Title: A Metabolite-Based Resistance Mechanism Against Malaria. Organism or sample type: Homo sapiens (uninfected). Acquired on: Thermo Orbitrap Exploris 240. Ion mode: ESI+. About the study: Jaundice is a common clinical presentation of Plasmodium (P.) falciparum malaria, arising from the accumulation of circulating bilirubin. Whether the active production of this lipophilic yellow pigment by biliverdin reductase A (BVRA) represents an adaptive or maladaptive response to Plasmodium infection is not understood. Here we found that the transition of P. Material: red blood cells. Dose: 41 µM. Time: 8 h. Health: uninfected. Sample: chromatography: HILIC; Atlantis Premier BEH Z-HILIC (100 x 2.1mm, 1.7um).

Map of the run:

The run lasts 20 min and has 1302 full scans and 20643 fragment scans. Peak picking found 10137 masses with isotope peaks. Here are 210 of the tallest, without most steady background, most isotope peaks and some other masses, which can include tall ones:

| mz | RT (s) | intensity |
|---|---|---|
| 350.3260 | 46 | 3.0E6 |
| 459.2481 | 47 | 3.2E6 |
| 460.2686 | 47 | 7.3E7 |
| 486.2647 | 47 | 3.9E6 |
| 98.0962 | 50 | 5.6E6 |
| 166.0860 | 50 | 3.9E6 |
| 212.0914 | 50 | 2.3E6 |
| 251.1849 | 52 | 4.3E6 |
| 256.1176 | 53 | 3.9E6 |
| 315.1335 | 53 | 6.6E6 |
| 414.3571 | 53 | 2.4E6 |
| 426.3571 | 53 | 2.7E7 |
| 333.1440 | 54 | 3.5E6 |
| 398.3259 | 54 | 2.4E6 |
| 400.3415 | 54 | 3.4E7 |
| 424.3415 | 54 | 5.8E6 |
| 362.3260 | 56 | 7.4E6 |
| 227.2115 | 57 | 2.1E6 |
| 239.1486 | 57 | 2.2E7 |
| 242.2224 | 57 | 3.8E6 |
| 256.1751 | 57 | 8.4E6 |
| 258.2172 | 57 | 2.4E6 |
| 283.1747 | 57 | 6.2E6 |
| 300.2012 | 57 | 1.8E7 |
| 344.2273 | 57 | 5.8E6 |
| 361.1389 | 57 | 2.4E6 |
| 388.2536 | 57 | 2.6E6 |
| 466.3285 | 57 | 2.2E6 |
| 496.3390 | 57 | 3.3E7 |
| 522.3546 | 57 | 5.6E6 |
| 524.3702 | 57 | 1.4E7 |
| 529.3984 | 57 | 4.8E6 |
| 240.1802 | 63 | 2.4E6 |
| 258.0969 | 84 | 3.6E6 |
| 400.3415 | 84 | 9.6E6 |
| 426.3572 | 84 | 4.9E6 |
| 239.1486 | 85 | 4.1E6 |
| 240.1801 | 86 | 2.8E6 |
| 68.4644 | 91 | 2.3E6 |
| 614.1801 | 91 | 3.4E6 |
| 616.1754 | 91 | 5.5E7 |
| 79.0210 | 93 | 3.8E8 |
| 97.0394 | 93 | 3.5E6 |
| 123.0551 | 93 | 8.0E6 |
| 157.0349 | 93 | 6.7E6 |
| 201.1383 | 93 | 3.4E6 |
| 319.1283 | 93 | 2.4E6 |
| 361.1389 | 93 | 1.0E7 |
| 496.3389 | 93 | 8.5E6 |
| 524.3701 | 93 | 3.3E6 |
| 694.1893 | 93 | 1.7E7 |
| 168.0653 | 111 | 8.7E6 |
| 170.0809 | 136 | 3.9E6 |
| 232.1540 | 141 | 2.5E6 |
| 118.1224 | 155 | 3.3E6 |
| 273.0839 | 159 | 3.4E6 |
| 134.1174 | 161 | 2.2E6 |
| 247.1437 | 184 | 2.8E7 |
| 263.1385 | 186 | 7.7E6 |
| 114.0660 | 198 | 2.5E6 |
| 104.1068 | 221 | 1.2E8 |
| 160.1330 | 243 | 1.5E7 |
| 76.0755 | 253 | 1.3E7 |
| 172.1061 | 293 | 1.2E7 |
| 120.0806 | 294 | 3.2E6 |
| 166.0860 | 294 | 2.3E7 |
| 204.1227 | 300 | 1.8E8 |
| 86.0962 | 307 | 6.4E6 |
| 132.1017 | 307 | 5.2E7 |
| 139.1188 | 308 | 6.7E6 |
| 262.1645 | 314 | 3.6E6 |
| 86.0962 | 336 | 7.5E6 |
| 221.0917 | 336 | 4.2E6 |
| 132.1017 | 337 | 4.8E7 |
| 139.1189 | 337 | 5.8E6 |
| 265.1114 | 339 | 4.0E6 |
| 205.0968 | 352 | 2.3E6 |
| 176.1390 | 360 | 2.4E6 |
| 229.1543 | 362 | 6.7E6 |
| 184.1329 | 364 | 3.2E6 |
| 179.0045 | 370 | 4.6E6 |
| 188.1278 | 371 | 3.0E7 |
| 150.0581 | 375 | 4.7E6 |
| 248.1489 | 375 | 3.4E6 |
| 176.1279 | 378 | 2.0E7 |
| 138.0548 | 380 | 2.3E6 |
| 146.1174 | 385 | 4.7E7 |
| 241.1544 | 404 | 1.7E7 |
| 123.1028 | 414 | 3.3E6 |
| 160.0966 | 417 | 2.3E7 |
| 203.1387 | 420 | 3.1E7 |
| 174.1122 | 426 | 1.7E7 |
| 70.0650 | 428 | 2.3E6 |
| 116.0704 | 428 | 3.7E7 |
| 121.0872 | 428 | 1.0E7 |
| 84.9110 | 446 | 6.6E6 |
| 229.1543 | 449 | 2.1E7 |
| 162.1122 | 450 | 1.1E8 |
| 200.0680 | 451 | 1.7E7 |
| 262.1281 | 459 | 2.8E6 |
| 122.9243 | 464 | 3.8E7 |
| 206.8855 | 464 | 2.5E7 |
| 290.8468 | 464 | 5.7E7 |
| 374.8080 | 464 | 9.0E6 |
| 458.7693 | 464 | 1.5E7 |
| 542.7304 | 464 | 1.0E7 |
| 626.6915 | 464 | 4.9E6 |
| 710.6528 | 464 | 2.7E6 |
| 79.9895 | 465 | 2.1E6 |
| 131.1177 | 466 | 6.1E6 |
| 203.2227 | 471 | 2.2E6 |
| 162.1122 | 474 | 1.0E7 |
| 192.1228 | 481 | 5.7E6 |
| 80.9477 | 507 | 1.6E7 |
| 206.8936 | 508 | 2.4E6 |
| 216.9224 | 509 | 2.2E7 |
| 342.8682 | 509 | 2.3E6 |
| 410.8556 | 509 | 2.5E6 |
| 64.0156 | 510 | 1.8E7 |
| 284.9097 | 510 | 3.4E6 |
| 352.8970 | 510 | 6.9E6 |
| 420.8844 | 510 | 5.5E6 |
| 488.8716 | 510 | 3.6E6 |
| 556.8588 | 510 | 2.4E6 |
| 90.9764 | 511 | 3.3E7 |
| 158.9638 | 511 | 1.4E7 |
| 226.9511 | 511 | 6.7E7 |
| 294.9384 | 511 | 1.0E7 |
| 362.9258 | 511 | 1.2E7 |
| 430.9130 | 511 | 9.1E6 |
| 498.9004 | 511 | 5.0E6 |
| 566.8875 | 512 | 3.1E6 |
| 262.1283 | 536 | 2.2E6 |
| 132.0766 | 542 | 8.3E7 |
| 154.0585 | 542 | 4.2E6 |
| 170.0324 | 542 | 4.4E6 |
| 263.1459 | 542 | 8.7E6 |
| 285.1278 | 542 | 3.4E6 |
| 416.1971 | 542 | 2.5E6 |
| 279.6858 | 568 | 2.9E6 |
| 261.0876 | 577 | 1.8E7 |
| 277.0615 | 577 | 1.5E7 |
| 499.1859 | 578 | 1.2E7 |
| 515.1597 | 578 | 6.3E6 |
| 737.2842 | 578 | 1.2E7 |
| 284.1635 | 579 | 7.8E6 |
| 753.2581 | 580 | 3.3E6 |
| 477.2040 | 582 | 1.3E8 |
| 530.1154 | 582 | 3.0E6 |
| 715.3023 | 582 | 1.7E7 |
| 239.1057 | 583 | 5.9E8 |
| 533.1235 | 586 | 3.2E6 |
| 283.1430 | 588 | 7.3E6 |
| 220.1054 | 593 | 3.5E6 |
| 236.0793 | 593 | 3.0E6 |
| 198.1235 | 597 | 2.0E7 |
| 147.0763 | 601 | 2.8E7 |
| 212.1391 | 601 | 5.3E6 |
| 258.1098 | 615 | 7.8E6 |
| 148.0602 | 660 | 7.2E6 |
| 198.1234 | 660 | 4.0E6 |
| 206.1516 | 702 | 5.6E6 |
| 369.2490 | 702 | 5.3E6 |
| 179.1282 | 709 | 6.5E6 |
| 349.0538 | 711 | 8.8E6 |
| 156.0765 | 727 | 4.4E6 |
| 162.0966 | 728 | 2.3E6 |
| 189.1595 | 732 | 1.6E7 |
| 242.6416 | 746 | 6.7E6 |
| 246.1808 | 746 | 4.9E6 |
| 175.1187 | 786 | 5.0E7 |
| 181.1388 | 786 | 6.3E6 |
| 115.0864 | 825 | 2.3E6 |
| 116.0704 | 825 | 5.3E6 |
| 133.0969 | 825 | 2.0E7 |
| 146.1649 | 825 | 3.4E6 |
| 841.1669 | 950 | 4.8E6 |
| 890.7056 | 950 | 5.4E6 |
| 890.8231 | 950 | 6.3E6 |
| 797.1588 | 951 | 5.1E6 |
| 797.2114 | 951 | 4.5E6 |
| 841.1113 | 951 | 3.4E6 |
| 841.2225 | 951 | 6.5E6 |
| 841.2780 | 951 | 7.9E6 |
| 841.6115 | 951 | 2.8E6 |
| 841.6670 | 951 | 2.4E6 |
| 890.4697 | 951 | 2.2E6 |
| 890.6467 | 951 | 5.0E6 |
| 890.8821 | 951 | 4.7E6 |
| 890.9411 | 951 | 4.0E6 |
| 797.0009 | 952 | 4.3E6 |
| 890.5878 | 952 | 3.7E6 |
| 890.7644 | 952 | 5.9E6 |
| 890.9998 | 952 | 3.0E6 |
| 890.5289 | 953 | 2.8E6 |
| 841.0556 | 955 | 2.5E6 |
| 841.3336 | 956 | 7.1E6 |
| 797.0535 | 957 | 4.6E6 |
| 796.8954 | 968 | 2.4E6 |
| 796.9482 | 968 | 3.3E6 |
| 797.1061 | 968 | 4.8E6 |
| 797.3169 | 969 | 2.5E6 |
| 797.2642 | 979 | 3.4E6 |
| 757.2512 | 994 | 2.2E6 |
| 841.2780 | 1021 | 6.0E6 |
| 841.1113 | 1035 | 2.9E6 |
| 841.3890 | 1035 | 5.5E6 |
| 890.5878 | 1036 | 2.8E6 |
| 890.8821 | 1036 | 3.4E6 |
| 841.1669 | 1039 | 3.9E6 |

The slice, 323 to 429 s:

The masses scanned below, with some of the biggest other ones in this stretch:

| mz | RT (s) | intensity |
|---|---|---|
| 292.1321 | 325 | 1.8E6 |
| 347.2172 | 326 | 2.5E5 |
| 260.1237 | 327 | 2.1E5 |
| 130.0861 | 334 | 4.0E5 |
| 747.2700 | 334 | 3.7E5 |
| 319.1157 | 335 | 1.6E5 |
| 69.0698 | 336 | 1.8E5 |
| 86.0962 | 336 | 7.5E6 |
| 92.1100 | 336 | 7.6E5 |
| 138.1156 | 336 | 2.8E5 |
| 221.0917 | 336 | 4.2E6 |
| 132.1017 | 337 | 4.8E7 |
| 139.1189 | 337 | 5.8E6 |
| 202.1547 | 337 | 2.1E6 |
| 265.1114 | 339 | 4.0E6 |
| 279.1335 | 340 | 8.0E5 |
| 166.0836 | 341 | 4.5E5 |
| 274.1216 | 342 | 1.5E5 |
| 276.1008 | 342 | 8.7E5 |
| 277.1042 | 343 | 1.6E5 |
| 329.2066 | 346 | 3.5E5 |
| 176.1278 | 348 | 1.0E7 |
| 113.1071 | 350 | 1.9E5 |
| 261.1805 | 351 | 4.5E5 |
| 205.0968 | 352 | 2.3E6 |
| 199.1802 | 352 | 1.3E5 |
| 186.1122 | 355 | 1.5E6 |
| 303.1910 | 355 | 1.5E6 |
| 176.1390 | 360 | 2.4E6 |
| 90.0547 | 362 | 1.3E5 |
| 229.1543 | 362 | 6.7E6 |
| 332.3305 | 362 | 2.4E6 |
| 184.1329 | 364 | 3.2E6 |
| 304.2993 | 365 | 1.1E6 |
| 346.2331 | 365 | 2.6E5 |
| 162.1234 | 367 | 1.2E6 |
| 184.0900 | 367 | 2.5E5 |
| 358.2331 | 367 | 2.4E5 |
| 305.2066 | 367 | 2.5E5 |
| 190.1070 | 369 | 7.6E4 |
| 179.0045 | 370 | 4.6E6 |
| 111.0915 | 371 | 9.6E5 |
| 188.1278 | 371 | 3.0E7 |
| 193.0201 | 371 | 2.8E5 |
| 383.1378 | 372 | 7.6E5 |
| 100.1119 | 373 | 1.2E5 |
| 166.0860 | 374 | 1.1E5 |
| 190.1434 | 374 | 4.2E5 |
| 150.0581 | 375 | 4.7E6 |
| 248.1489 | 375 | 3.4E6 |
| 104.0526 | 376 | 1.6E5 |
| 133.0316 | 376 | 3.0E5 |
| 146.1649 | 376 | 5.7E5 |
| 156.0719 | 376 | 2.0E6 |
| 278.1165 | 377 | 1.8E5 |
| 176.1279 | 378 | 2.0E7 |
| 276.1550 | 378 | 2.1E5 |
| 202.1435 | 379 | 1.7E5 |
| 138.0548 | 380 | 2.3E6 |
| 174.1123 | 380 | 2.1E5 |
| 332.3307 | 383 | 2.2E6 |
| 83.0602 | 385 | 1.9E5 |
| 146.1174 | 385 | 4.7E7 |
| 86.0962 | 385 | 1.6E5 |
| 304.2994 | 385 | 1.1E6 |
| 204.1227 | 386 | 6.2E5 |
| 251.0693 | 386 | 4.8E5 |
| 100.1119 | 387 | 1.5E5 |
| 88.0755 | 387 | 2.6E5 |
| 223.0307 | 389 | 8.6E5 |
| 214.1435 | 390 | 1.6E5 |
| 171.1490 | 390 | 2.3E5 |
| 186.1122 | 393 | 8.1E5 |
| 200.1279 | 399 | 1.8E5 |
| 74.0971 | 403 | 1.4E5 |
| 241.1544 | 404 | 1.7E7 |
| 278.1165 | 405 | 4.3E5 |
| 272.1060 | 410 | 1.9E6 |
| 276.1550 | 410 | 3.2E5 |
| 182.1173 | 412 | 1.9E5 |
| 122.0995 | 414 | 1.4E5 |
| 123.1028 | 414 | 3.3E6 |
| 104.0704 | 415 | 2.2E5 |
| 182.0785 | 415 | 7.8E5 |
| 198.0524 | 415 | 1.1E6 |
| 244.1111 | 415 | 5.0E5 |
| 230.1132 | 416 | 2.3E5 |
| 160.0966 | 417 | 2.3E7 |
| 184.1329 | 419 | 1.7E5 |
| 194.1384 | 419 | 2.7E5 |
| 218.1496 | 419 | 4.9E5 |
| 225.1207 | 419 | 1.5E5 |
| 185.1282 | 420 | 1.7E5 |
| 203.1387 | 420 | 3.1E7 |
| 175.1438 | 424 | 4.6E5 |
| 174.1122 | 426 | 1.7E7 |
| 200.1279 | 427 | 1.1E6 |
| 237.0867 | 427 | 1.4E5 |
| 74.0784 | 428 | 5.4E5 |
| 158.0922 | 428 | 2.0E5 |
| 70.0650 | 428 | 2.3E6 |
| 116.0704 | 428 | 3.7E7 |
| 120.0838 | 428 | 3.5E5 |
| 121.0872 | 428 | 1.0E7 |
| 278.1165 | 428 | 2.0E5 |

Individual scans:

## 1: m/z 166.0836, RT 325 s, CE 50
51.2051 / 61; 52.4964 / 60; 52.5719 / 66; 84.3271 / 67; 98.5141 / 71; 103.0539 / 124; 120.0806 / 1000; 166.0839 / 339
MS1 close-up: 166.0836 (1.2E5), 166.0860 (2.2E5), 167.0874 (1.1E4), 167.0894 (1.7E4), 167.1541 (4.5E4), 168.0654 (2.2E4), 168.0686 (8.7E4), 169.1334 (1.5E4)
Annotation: Ion formula C7H13NNaO2+; adduct and structure open. Another ion of the same compound would help confirm this.

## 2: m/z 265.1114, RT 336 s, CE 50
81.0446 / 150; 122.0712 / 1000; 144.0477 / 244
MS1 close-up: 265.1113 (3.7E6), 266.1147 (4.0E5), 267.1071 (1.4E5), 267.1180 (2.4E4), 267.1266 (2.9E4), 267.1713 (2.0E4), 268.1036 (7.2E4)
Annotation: Level 2: Thiamine | C12H17N4OS | [M]+ | Cc1ncc(C[n+]2csc(CCO)c2C)c(=N)[nH]1.
Assigned peaks: m/z 81.0446 C4H5N2+; m/z 122.0712 C6H8N3+ (*Cc1cnc(C)[nH]c1=N); m/z 144.0477 C6H10NOS+

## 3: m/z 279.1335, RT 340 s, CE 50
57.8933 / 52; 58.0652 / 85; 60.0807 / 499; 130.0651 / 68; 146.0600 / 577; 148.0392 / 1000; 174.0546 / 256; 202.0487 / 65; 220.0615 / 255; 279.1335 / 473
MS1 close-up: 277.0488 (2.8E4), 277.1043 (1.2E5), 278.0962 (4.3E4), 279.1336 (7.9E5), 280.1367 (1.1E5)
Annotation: Ion formula probably C14H19N2O4+.
Assigned peaks: m/z 58.0652 C3H8N+; m/z 60.0807 C3H10N+; m/z 130.0651 C9H8N+; m/z 146.0600 C9H8NO+; m/z 148.0392 C8H6NO2+; m/z 174.0546 C10H8NO2+; m/z 279.1335 C14H19N2O4+ (precursor)

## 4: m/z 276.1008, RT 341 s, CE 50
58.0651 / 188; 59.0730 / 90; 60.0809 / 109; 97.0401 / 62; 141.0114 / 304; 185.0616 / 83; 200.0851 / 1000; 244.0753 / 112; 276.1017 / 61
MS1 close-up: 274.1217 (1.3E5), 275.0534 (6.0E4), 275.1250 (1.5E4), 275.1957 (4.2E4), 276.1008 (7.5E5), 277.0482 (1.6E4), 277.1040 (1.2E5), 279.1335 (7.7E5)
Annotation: Formula only (level 4): C10H17N3O4S, [M+H]+.
Assigned peaks: m/z 58.0651 C3H8N+; m/z 60.0809 C3H10N+; m/z 97.0401 C4H5N2O+; m/z 141.0114 C5H5N2OS+; m/z 200.0851 C8H14N3OS+ loss of C2H4O3; m/z 244.0753 C9H14N3O3S+ loss of CH4O; m/z 276.1017 C10H18N3O4S+ (precursor)

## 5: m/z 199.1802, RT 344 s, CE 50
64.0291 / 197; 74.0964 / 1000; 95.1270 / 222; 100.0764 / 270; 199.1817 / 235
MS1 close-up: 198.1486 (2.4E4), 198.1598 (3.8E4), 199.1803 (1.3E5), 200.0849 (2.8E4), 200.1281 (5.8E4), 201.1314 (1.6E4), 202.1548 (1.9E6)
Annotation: Ion C11H23N2O+, likely [M+H]+ of C11H22N2O; structure open.
Assigned peaks: m/z 74.0964 C4H12N+; m/z 100.0764 C5H10NO+ loss of C6H13N; m/z 199.1817 C11H23N2O+ (precursor)
Structure candidates for C11H22N2O [M+H]+, most likely first: 0.37 3-cyclohexyl-1,1-diethylurea, CCN(CC)C(=O)NC1CCCCC1; 0.63 something else

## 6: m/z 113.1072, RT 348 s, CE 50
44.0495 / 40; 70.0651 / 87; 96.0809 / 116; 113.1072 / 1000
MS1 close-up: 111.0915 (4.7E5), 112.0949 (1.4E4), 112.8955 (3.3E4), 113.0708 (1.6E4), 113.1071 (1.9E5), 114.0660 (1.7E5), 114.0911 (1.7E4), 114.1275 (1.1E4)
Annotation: Ion formula C6H13N2+; adduct and structure open.
Assigned peaks: m/z 44.0495 C2H6N+ loss of C4H7N; m/z 70.0651 C4H8N+ loss of C2H5N; m/z 96.0809 C6H10N+ loss of NH3; m/z 113.1072 C6H13N2+ (precursor)
Structure candidates for C6H12N2 [M+H]+, most likely first: 0.06 2,4,5-trimethyl-2,3-dihydro-1H-imidazole, CC1=C(C)NC(C)N1; 0.06 5,6-dimethyl-1,2,3,6-tetrahydropyrazine, CC1=NCCNC1C; 0.06 1,2,3,6,7,8-hexahydro-1,4-diazocine, C1=NCCNCCC1; 0.03 1-[(2R)-pyrrolidin-2-yl]ethanimine, CC(=N)C1CCCN1; 0.79 something else

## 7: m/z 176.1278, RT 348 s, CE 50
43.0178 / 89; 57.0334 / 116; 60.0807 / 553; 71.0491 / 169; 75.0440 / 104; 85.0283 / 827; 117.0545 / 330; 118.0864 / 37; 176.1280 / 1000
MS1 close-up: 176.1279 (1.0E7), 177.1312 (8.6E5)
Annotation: Ion formula C8H18NO3+; adduct and structure open.
Assigned peaks: m/z 43.0178 C2H3O+; m/z 57.0334 C3H5O+; m/z 60.0807 C3H10N+; m/z 71.0491 C4H7O+; m/z 75.0440 C3H7O2+; m/z 85.0283 C4H5O2+; m/z 117.0545 C5H9O3+ loss of C3H9N; m/z 118.0864 C5H12NO2+ loss of C3H6O; m/z 176.1280 C8H18NO3+ (precursor)

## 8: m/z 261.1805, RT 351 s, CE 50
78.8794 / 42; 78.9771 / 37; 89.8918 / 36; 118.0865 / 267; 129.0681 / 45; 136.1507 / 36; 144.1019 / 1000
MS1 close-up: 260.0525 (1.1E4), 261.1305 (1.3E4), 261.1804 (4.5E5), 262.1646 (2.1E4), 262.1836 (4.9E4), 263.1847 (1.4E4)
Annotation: Ion formula C12H25N2O4+; adduct and structure open.
Assigned peaks: m/z 118.0865 C5H12NO2+; m/z 144.1019 C7H14NO2+

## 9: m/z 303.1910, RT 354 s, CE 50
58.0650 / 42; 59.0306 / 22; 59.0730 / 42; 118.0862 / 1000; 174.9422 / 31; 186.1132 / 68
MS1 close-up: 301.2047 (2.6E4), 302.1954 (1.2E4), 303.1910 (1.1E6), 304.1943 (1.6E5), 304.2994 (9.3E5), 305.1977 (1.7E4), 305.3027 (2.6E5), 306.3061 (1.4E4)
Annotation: Ion formula C14H27N2O5+; adduct and structure open.
Assigned peaks: m/z 58.0650 C3H8N+; m/z 118.0862 C5H12NO2+; m/z 186.1132 C9H16NO3+

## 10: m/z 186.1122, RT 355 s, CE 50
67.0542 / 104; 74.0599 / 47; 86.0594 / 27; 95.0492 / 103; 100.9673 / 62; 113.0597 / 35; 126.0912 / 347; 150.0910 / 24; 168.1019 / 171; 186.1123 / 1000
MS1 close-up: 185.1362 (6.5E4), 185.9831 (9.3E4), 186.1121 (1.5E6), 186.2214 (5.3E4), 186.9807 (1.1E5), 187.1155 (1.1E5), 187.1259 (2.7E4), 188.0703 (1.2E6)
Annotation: Ion formula C9H16NO3+; adduct and structure open.
Assigned peaks: m/z 67.0542 C5H7+; m/z 74.0599 C3H8NO+; m/z 86.0594 C4H8NO+; m/z 95.0492 C6H7O+ loss of C3H9NO2; m/z 113.0597 C6H9O2+ loss of C3H7NO; m/z 126.0912 C7H12NO+ loss of C2H4O2; m/z 150.0910 C9H12NO+ loss of 2 H2O; m/z 168.1019 C9H14NO2+ loss of H2O; m/z 186.1123 C9H16NO3+ (precursor)

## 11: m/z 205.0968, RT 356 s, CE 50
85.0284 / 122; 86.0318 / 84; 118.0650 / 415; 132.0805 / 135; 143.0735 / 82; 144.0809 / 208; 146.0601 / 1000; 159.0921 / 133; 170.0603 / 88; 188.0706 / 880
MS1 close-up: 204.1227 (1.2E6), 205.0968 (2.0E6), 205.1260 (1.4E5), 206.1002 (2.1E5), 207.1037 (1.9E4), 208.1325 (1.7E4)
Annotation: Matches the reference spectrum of Tryptophan. Formula C11H12N2O2, ion [M+H]+, structure NC(Cc1c[nH]c2ccccc12)C(=O)O.
Assigned peaks: m/z 118.0650 C8H8N+ (*c1c[nH]c2ccccc12); m/z 132.0805 C9H10N+ (*Cc1c[nH]c2ccccc12); m/z 144.0809 C10H10N+ loss of CH3NO2; m/z 146.0601 C9H8NO+ loss of C2H5NO; m/z 159.0921 C10H11N2+ tryptophan immonium; m/z 170.0603 C11H8NO+ loss of H2O + NH3; m/z 188.0706 C11H10NO2+ loss of NH3

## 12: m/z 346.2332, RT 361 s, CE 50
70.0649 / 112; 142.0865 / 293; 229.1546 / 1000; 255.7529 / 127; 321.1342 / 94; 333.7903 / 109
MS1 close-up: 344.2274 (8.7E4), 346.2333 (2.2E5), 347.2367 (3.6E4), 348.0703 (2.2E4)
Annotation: Ion formula C16H32N3O5+; adduct and structure open.
Assigned peaks: m/z 70.0649 C4H8N+; m/z 142.0865 C7H12NO2+; m/z 229.1546 C11H21N2O3+

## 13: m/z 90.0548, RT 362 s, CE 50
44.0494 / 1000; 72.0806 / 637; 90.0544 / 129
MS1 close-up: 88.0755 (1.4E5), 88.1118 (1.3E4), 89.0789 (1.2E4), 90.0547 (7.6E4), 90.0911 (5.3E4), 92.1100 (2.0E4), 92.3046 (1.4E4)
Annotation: Ion C3H8NO2+, likely [M+H]+ of C3H7NO2; structure open.
Assigned peaks: m/z 44.0494 C2H6N+ loss of CH2O2; m/z 90.0544 C3H8NO2+ (precursor)
Structure candidates for C3H7NO2 [M+H]+, most likely first: 0.50 Alanine, CC(N)C(=O)O; 0.13 Sarcosine, CNCC(=O)O; 0.37 something else

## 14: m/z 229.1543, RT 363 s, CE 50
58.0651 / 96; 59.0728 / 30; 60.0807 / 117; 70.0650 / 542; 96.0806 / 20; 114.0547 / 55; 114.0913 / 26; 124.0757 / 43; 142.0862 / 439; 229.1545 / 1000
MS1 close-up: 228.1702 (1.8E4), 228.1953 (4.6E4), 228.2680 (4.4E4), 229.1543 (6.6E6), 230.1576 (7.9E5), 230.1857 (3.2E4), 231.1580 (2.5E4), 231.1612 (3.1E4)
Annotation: Ion formula C11H21N2O3+; adduct and structure open. Likely class: Carboxylic acids and derivatives.
Assigned peaks: m/z 58.0651 C3H8N+; m/z 60.0807 C3H10N+; m/z 70.0650 C4H8N+; m/z 114.0547 C5H8NO2+; m/z 114.0913 C6H12NO+; m/z 124.0757 C7H10NO+; m/z 142.0862 C7H12NO2+ loss of C4H9NO; m/z 229.1545 C11H21N2O3+ (precursor)

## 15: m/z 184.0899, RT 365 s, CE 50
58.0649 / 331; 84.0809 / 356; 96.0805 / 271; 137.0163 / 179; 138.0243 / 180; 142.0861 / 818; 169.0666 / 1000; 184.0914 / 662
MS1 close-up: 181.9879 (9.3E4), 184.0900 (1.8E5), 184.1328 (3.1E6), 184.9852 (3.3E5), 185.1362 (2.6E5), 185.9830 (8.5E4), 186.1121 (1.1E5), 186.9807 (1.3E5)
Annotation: Ion formula C8H14N3S+; adduct and structure open.
Assigned peaks: m/z 58.0649 C3H8N+; m/z 84.0809 C5H10N+; m/z 96.0805 C6H10N+ loss of C2H4N2S; m/z 138.0243 C6H6N2S+•; m/z 169.0666 C7H11N3S+•; m/z 184.0914 C8H14N3S+ (precursor)

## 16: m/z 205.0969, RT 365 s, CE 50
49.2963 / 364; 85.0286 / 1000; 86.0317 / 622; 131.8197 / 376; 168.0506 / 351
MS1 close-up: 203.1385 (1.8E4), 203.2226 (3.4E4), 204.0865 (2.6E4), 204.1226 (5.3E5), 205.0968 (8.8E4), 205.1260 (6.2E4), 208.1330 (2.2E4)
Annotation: Ion formula C11H13N2O2+; adduct and structure open. Much of the strong signal is not assigned to this ion.

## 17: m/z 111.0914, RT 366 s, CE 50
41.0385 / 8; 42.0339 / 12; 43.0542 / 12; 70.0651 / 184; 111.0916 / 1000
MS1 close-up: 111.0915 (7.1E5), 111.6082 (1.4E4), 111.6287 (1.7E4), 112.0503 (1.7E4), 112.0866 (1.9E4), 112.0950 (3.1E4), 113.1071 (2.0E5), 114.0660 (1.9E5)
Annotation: Ion formula C6H11N2+; adduct and structure open.
Assigned peaks: m/z 41.0385 C3H5+ loss of C3H6N2; m/z 42.0339 C2H4N+ loss of C4H7N; m/z 43.0542 C3H7+ loss of C3H4N2; m/z 70.0651 C4H8N+ loss of C2H3N; m/z 111.0916 C6H11N2+ (precursor)

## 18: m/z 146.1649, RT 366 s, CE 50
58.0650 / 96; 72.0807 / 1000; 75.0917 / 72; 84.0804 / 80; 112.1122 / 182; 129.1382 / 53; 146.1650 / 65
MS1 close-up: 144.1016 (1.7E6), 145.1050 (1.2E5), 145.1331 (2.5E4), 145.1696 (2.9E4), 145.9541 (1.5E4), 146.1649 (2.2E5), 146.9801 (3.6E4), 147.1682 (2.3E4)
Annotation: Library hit: spermidine; C7H19N3; [M+H]+; NCCCCNCCCN.
Assigned peaks: m/z 58.0650 C3H8N+ loss of C4H12N2; m/z 72.0807 C4H10N+ (*CCCCN); m/z 75.0917 C3H11N2+ loss of C4H9N; m/z 129.1382 C7H17N2+ loss of NH3; m/z 146.1650 C7H20N3+ (precursor)

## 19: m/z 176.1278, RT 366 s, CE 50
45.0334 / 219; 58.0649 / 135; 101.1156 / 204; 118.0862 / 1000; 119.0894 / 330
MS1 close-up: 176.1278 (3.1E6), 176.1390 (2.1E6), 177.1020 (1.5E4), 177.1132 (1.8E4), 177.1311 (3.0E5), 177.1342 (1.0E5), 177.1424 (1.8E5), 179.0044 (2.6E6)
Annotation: Ion formula C8H18NO3+; adduct and structure open.
Assigned peaks: m/z 45.0334 C2H5O+; m/z 58.0649 C3H8N+; m/z 118.0862 C5H12NO2+ loss of C3H6O

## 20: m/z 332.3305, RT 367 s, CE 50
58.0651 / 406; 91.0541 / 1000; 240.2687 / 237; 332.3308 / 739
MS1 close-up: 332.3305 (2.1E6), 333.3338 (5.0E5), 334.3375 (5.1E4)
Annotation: Benzyl-dimethyl-tetradecylammonium, CCCCCCCCCCCCCC[N+](C)(C)Cc1ccccc1 or a close isomer (C23H42N, [M]+).
Assigned peaks: m/z 58.0651 C3H8N+; m/z 91.0541 C7H7+; m/z 240.2687 C16H34N+ loss of C7H8; m/z 332.3308 C23H42N+ (precursor)

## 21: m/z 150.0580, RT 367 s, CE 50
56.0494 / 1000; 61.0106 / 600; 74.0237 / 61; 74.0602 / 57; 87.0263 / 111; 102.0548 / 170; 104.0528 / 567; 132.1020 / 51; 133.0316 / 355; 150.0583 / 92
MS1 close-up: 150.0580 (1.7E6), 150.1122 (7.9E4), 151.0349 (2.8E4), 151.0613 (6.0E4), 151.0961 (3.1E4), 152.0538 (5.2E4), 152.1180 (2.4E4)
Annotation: C5H11NO2S, seen as [M+H]+. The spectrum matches Methionine, CSCCC(N)C(=O)O (MSI level 2).
Assigned peaks: m/z 56.0494 C3H6N+ loss of C2H6O2S; m/z 61.0106 C2H5S+ loss of C3H7NO2; m/z 74.0237 C2H4NO2+ loss of C3H8S; m/z 74.0602 C3H8NO+ loss of C2H4OS; m/z 87.0263 C4H7S+ loss of CH5NO2; m/z 102.0548 C4H8NO2+ loss of CH4S; m/z 104.0528 C4H10NS+ loss of CH2O2; m/z 133.0316 C5H9O2S+ loss of NH3; m/z 150.0583 C5H12NO2S+ (precursor)

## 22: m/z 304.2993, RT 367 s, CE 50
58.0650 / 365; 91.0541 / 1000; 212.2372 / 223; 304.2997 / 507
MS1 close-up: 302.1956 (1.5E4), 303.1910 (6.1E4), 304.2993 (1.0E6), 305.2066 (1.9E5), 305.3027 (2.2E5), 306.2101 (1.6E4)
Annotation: Benzododecinium, CCCCCCCCCCCC[N+](C)(C)Cc1ccccc1 or a close isomer (C21H38N, [M]+).
Assigned peaks: m/z 58.0650 C3H8N+; m/z 91.0541 C7H7+; m/z 212.2372 C14H30N+ loss of C7H8; m/z 304.2997 C21H38N+ (precursor)

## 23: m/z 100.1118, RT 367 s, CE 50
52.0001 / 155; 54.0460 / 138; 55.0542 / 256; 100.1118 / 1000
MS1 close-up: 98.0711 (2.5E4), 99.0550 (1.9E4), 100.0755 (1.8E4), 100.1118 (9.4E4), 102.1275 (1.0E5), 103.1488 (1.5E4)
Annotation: Ion formula C6H14N+; adduct and structure open.
Assigned peaks: m/z 55.0542 C4H7+ loss of C2H7N; m/z 100.1118 C6H14N+ (precursor)

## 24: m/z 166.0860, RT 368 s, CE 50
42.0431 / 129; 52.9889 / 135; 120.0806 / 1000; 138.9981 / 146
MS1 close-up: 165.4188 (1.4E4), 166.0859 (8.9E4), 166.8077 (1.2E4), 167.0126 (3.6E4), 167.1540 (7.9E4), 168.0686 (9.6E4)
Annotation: Ion C9H12NO2+, likely [M+H]+ of C9H11NO2; structure open.
Assigned peaks: m/z 120.0806 C8H10N+ loss of CH2O2
Structure candidates for C9H11NO2 [M+H]+, most likely first: 0.18 Phenylalanine, NC(Cc1ccccc1)C(=O)O; 0.82 something else

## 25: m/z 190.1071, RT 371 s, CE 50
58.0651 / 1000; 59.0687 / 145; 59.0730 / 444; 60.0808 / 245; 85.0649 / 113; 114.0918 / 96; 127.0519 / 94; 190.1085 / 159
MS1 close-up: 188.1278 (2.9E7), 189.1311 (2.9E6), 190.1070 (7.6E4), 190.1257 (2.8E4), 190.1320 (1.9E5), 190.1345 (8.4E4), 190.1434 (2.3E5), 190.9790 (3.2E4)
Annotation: Ion formula C8H16NO4+; adduct and structure open.
Assigned peaks: m/z 58.0651 C3H8N+; m/z 60.0808 C3H10N+; m/z 85.0649 C5H9O+; m/z 114.0918 C6H12NO+ loss of C2H4O3; m/z 190.1085 C8H16NO4+ (precursor)

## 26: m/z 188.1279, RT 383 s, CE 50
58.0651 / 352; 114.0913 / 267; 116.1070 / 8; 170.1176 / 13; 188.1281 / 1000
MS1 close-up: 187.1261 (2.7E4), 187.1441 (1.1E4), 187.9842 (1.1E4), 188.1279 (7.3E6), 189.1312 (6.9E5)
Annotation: Ion formula C9H18NO3+; adduct and structure open.
Assigned peaks: m/z 58.0651 C3H8N+; m/z 114.0913 C6H12NO+ loss of C3H6O2; m/z 188.1281 C9H18NO3+ (precursor)

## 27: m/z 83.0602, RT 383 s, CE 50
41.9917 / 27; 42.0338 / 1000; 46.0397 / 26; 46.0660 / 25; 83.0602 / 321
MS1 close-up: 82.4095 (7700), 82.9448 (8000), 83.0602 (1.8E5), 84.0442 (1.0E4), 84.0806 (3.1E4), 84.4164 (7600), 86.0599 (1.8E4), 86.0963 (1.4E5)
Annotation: Ion formula C4H7N2+; adduct and structure open.
Assigned peaks: m/z 42.0338 C2H4N+ loss of C2H3N; m/z 83.0602 C4H7N2+ (precursor)

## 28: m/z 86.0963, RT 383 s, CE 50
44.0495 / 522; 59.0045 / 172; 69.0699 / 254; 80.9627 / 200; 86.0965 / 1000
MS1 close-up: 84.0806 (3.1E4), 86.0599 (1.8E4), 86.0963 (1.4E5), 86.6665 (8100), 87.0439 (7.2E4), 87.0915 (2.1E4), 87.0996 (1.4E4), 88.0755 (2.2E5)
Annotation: Ion formula C5H12N+; adduct and structure open. Possibly formed in the source.
Assigned peaks: m/z 44.0495 C2H6N+ loss of C3H6; m/z 69.0699 C5H9+ loss of NH3; m/z 86.0965 C5H12N+ (precursor)

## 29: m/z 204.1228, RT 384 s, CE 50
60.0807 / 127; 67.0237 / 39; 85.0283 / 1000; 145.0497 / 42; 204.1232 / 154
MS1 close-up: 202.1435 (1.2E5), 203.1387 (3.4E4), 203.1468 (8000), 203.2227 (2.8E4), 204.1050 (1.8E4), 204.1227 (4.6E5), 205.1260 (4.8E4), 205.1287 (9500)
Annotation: Ion formula C9H18NO4+; adduct and structure open.
Assigned peaks: m/z 60.0807 C3H10N+; m/z 85.0283 C4H5O2+; m/z 145.0497 C6H9O4+ loss of C3H9N; m/z 204.1232 C9H18NO4+ (precursor)

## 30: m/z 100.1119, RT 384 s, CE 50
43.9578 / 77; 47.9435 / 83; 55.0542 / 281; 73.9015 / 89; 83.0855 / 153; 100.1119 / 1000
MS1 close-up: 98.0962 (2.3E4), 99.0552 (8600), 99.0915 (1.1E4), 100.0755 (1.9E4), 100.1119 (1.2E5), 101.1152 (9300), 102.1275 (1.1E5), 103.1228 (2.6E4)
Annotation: Ion formula C6H14N+; adduct and structure open.
Assigned peaks: m/z 55.0542 C4H7+ loss of C2H7N; m/z 83.0855 C6H11+ loss of NH3; m/z 100.1119 C6H14N+ (precursor)

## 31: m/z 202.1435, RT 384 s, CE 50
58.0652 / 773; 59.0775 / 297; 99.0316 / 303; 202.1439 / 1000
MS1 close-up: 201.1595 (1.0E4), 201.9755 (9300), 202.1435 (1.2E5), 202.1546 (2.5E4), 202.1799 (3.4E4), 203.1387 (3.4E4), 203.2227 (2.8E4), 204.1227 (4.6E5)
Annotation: Ion formula C10H20NO3+; adduct and structure open.
Assigned peaks: m/z 58.0652 C3H8N+; m/z 202.1439 C10H20NO3+ (precursor)
Structure candidates for C10H20NO3 [M]+, most likely first: 0.10 (4,4-dimethylmorpholin-4-ium-2-yl) 2-methylpropanoate, CC(C)C(=O)OC1C[N+](C)(C)CCO1; 0.90 something else

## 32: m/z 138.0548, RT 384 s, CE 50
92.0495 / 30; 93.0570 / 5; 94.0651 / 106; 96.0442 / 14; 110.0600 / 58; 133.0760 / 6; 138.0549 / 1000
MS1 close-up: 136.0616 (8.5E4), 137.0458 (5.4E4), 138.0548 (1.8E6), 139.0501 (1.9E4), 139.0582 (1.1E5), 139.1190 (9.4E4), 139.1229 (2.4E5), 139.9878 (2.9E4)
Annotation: Ion formula C7H8NO2+; adduct and structure open.
Assigned peaks: m/z 92.0495 C6H6N+ loss of CH2O2; m/z 94.0651 C6H8N+ loss of CO2; m/z 96.0442 C5H6NO+ loss of C2H2O; m/z 110.0600 C6H8NO+ loss of CO; m/z 138.0549 C7H8NO2+ (precursor)

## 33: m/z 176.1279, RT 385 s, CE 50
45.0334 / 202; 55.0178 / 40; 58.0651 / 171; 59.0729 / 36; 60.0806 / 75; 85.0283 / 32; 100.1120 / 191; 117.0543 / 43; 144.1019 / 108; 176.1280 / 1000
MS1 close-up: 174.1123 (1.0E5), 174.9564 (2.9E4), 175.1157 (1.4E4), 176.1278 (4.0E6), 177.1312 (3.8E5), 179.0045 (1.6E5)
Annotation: Ion formula C8H18NO3+; adduct and structure open.
Assigned peaks: m/z 45.0334 C2H5O+; m/z 55.0178 C3H3O+; m/z 58.0651 C3H8N+; m/z 60.0806 C3H10N+; m/z 85.0283 C4H5O2+; m/z 100.1120 C6H14N+ loss of C2H4O3; m/z 117.0543 C5H9O3+ loss of C3H9N; m/z 144.1019 C7H14NO2+ loss of CH4O; m/z 176.1280 C8H18NO3+ (precursor)

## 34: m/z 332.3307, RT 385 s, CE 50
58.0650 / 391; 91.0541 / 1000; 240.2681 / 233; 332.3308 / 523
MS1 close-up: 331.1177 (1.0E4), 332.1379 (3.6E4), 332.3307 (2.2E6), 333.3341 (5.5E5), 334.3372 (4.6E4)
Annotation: Benzyl-dimethyl-tetradecylammonium, CCCCCCCCCCCCCC[N+](C)(C)Cc1ccccc1 or a close isomer (C23H42N, [M]+). Likely class: Benzene and substituted derivatives.
Assigned peaks: m/z 58.0650 C3H8N+; m/z 91.0541 C7H7+; m/z 240.2681 C16H34N+ loss of C7H8; m/z 332.3308 C23H42N+ (precursor)

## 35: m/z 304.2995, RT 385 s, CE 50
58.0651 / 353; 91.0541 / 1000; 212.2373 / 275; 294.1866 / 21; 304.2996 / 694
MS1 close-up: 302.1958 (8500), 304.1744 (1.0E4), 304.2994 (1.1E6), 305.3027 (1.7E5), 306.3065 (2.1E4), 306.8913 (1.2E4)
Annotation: Benzododecinium, CCCCCCCCCCCC[N+](C)(C)Cc1ccccc1 or a close isomer (C21H38N, [M]+).
Assigned peaks: m/z 58.0651 C3H8N+; m/z 91.0541 C7H7+; m/z 212.2373 C14H30N+ loss of C7H8; m/z 304.2996 C21H38N+ (precursor)

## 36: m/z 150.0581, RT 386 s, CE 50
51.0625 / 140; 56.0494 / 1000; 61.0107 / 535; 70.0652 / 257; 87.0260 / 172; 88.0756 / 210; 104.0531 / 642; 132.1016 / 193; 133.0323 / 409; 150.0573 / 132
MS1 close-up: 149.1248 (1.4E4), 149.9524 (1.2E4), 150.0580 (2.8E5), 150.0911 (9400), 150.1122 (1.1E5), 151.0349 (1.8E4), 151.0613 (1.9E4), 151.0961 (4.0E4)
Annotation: Methionine, C5H11NO2S, [M+H]+, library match (level 2). SMILES CSCCC(N)C(=O)O Stereochemistry is not determined.
Assigned peaks: m/z 56.0494 C3H6N+ loss of C2H6O2S; m/z 61.0107 C2H5S+ loss of C3H7NO2; m/z 70.0652 C4H8N+ loss of CH4O2S; m/z 87.0260 C4H7S+ loss of CH5NO2; m/z 104.0531 C4H10NS+ loss of CH2O2; m/z 133.0323 C5H9O2S+ loss of NH3; m/z 150.0573 C5H12NO2S+ (precursor)

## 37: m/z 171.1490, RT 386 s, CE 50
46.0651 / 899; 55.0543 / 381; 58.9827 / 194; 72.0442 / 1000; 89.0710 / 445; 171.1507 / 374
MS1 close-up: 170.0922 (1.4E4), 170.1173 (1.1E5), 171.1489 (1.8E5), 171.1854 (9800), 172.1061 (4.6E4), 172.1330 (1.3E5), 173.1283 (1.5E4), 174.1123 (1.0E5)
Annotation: Ion C9H19N2O+, likely [M+H]+ of C9H18N2O; structure open.
Assigned peaks: m/z 46.0651 C2H8N+; m/z 55.0543 C4H7+; m/z 72.0442 C3H6NO+ loss of C6H13N; m/z 89.0710 C3H9N2O+ loss of C6H10; m/z 171.1507 C9H19N2O+ (precursor)
Structure candidates for C9H18N2O [M+H]+, most likely first: 0.31 3-Cyclohexyl-1,1-dimethylurea, CN(C)C(=O)NC1CCCCC1; 0.69 something else

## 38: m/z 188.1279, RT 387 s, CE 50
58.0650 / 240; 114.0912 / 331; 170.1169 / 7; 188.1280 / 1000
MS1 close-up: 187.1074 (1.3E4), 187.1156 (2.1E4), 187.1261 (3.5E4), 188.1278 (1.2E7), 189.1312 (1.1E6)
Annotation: Ion formula C9H18NO3+; adduct and structure open.
Assigned peaks: m/z 58.0650 C3H8N+; m/z 114.0912 C6H12NO+ loss of C3H6O2; m/z 188.1280 C9H18NO3+ (precursor)

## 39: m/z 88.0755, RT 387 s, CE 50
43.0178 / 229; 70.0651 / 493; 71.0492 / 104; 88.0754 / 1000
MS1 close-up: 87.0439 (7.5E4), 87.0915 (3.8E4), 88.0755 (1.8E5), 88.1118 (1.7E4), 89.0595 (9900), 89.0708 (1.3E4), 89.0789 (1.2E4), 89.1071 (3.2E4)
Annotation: Ion formula C4H10NO+; adduct and structure open. Possibly formed in the source.
Assigned peaks: m/z 43.0178 C2H3O+ loss of C2H7N; m/z 70.0651 C4H8N+ loss of H2O; m/z 71.0492 C4H7O+ loss of NH3; m/z 88.0754 C4H10NO+ (precursor)

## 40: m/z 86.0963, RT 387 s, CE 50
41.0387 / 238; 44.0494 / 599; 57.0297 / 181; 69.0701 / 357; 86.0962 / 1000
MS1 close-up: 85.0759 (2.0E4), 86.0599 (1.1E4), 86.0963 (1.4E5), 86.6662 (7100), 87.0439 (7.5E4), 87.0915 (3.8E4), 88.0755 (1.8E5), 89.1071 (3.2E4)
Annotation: Ion formula C5H12N+; adduct and structure open. Possibly formed in the source.
Assigned peaks: m/z 41.0387 C3H5+ loss of C2H7N; m/z 44.0494 C2H6N+ loss of C3H6; m/z 69.0701 C5H9+ loss of NH3; m/z 86.0962 C5H12N+ (precursor)

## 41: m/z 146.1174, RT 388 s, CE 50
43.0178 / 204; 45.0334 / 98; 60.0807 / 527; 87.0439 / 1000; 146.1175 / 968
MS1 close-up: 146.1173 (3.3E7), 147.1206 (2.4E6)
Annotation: Ion formula C7H16NO2+; adduct and structure open.
Assigned peaks: m/z 43.0178 C2H3O+; m/z 45.0334 C2H5O+; m/z 60.0807 C3H10N+ loss of C4H6O2; m/z 87.0439 C4H7O2+ loss of C3H9N; m/z 146.1175 C7H16NO2+ (precursor)

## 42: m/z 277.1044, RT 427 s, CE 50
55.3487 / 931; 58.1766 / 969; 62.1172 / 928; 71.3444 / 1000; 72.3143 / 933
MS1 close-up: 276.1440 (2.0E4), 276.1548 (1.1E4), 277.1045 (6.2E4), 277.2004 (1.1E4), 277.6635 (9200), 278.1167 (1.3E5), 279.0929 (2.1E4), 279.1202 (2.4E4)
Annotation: Ion formula C10H22KO6+; adduct and structure open. Another ion of the same compound would help confirm this. Much of the strong signal is not assigned to this ion.

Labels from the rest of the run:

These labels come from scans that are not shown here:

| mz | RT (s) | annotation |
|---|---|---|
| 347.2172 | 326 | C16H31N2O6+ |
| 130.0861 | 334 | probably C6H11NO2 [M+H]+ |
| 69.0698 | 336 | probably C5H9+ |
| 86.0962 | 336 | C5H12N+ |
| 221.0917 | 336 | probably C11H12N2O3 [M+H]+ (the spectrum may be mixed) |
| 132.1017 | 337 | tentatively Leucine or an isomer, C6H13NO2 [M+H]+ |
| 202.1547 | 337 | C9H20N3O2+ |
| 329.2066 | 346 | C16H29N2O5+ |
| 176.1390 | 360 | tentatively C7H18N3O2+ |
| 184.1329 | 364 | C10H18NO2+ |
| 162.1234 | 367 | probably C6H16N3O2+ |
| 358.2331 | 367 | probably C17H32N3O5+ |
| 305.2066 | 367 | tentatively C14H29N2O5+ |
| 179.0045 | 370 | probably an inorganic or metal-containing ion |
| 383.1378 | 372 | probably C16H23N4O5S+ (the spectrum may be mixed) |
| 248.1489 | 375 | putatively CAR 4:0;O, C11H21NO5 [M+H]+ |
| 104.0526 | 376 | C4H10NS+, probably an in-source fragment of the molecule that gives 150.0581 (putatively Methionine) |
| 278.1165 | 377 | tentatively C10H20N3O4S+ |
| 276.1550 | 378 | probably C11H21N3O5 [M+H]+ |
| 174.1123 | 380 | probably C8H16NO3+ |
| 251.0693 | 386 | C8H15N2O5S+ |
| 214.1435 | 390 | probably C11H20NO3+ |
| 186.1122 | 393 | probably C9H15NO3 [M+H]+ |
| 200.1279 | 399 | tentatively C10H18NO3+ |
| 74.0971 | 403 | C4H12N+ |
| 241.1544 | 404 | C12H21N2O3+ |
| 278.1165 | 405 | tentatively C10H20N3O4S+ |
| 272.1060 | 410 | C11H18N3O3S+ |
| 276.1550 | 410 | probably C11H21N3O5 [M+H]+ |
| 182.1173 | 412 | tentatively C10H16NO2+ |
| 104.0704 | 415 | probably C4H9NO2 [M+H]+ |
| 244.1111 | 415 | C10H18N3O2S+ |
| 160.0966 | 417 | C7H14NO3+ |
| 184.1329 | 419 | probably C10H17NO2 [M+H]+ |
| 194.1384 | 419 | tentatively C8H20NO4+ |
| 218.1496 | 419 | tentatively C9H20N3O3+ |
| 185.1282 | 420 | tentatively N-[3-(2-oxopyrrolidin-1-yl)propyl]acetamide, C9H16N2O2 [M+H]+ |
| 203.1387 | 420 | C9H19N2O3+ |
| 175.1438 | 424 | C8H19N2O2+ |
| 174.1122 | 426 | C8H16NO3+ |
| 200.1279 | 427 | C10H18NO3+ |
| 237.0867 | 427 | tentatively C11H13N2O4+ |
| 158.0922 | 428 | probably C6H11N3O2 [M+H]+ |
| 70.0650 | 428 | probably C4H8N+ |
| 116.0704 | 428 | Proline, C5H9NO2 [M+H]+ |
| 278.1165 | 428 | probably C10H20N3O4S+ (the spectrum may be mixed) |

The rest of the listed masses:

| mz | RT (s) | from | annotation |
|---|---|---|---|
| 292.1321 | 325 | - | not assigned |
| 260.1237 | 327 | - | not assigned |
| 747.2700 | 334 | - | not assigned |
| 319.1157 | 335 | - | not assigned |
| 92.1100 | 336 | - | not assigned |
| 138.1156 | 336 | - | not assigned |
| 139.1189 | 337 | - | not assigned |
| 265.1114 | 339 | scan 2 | putatively Thiamine, C12H17N4OS [M]+ |
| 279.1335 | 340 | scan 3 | tentatively C14H19N2O4+ |
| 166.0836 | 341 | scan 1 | probably C7H13NNaO2+ |
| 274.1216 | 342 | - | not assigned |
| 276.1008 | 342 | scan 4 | probably C10H17N3O4S [M+H]+ |
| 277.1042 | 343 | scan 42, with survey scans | probably an isotope peak of 276.1008, and not the ion that its scan alone suggests |
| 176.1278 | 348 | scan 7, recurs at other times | C8H18NO3+ (perhaps background, or a peak's tail) |
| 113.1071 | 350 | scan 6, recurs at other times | C6H13N2+ (perhaps background, or a peak's tail) |
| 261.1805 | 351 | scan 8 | C12H25N2O4+ |
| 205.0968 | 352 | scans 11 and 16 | putatively Tryptophan, C11H12N2O2 [M+H]+ |
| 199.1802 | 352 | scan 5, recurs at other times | probably C11H22N2O [M+H]+ (perhaps background, or a peak's tail) |
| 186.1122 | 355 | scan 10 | C9H16NO3+ |
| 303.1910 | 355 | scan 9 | C14H27N2O5+ |
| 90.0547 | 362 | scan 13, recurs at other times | probably C3H7NO2 [M+H]+ (perhaps background, or a peak's tail) |
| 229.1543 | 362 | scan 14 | C11H21N2O3+ |
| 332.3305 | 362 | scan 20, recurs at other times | Benzyl-dimethyl-tetradecylammonium or an isomer, C23H42N [M]+, usually a lab contaminant (perhaps background, or a peak's tail) |
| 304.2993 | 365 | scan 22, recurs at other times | Benzododecinium or an isomer, C21H38N [M]+, usually a lab contaminant (perhaps background, or a peak's tail) |
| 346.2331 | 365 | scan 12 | C16H32N3O5+ |
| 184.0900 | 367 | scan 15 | C8H14N3S+ |
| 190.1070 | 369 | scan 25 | C8H16NO4+ |
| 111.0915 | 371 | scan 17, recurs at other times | C6H11N2+ (perhaps background, or a peak's tail) |
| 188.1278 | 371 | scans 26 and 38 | C9H18NO3+ |
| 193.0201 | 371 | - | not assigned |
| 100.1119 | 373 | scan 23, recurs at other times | C6H14N+ (perhaps background, or a peak's tail) |
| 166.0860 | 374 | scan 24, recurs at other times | probably C9H11NO2 [M+H]+ (perhaps background, or a peak's tail) |
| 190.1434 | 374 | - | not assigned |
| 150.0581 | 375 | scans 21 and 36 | putatively Methionine, C5H11NO2S [M+H]+ |
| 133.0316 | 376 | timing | probably [M+H-NH3]+ of the molecule that gives 150.0581 (putatively Methionine) |
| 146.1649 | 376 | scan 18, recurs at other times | putatively spermidine, C7H19N3 [M+H]+ (perhaps background, or a peak's tail) |
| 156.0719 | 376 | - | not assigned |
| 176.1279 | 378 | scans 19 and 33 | C8H18NO3+ |
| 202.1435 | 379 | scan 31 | C10H20NO3+ |
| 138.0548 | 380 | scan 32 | C7H8NO2+ |
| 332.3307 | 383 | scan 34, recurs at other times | Benzyl-dimethyl-tetradecylammonium or an isomer, C23H42N [M]+, usually a lab contaminant (perhaps background, or a peak's tail) |
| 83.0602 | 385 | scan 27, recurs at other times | C4H7N2+ (perhaps background, or a peak's tail) |
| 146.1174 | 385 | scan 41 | C7H16NO2+ |
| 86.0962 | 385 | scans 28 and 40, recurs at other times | C5H12N+ (perhaps background, or a peak's tail) |
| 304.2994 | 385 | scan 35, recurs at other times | Benzododecinium or an isomer, C21H38N [M]+, usually a lab contaminant (perhaps background, or a peak's tail) |
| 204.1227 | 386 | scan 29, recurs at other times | C9H18NO4+ (perhaps background, or a peak's tail) |
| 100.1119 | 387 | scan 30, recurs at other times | C6H14N+ (perhaps background, or a peak's tail) |
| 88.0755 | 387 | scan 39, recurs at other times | C4H10NO+ (perhaps background, or a peak's tail) |
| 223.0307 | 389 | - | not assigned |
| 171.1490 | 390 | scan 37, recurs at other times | probably C9H18N2O [M+H]+ (perhaps background, or a peak's tail) |
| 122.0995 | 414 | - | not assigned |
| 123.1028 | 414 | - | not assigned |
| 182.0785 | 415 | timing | probably [M+Na]+ of the molecule that gives 160.0966 (C7H13NO3) |
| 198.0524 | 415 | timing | probably [M+K]+ of the molecule that gives 160.0966 (C7H13NO3) |
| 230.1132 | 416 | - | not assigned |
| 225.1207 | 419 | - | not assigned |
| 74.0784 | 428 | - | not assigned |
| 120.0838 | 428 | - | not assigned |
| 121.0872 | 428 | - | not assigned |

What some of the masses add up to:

- At 375 s, 3 masses probably come from one molecule, putatively Methionine (C5H11NO2S): 150.0581 [M+H]+, 133.0316 [M+H-NH3]+ and 104.0526 fragment.
- At 417 s, 3 masses probably come from one molecule, C7H13NO3: 160.0966 [M+H]+, 182.0785 [M+Na]+ and 198.0524 [M+K]+.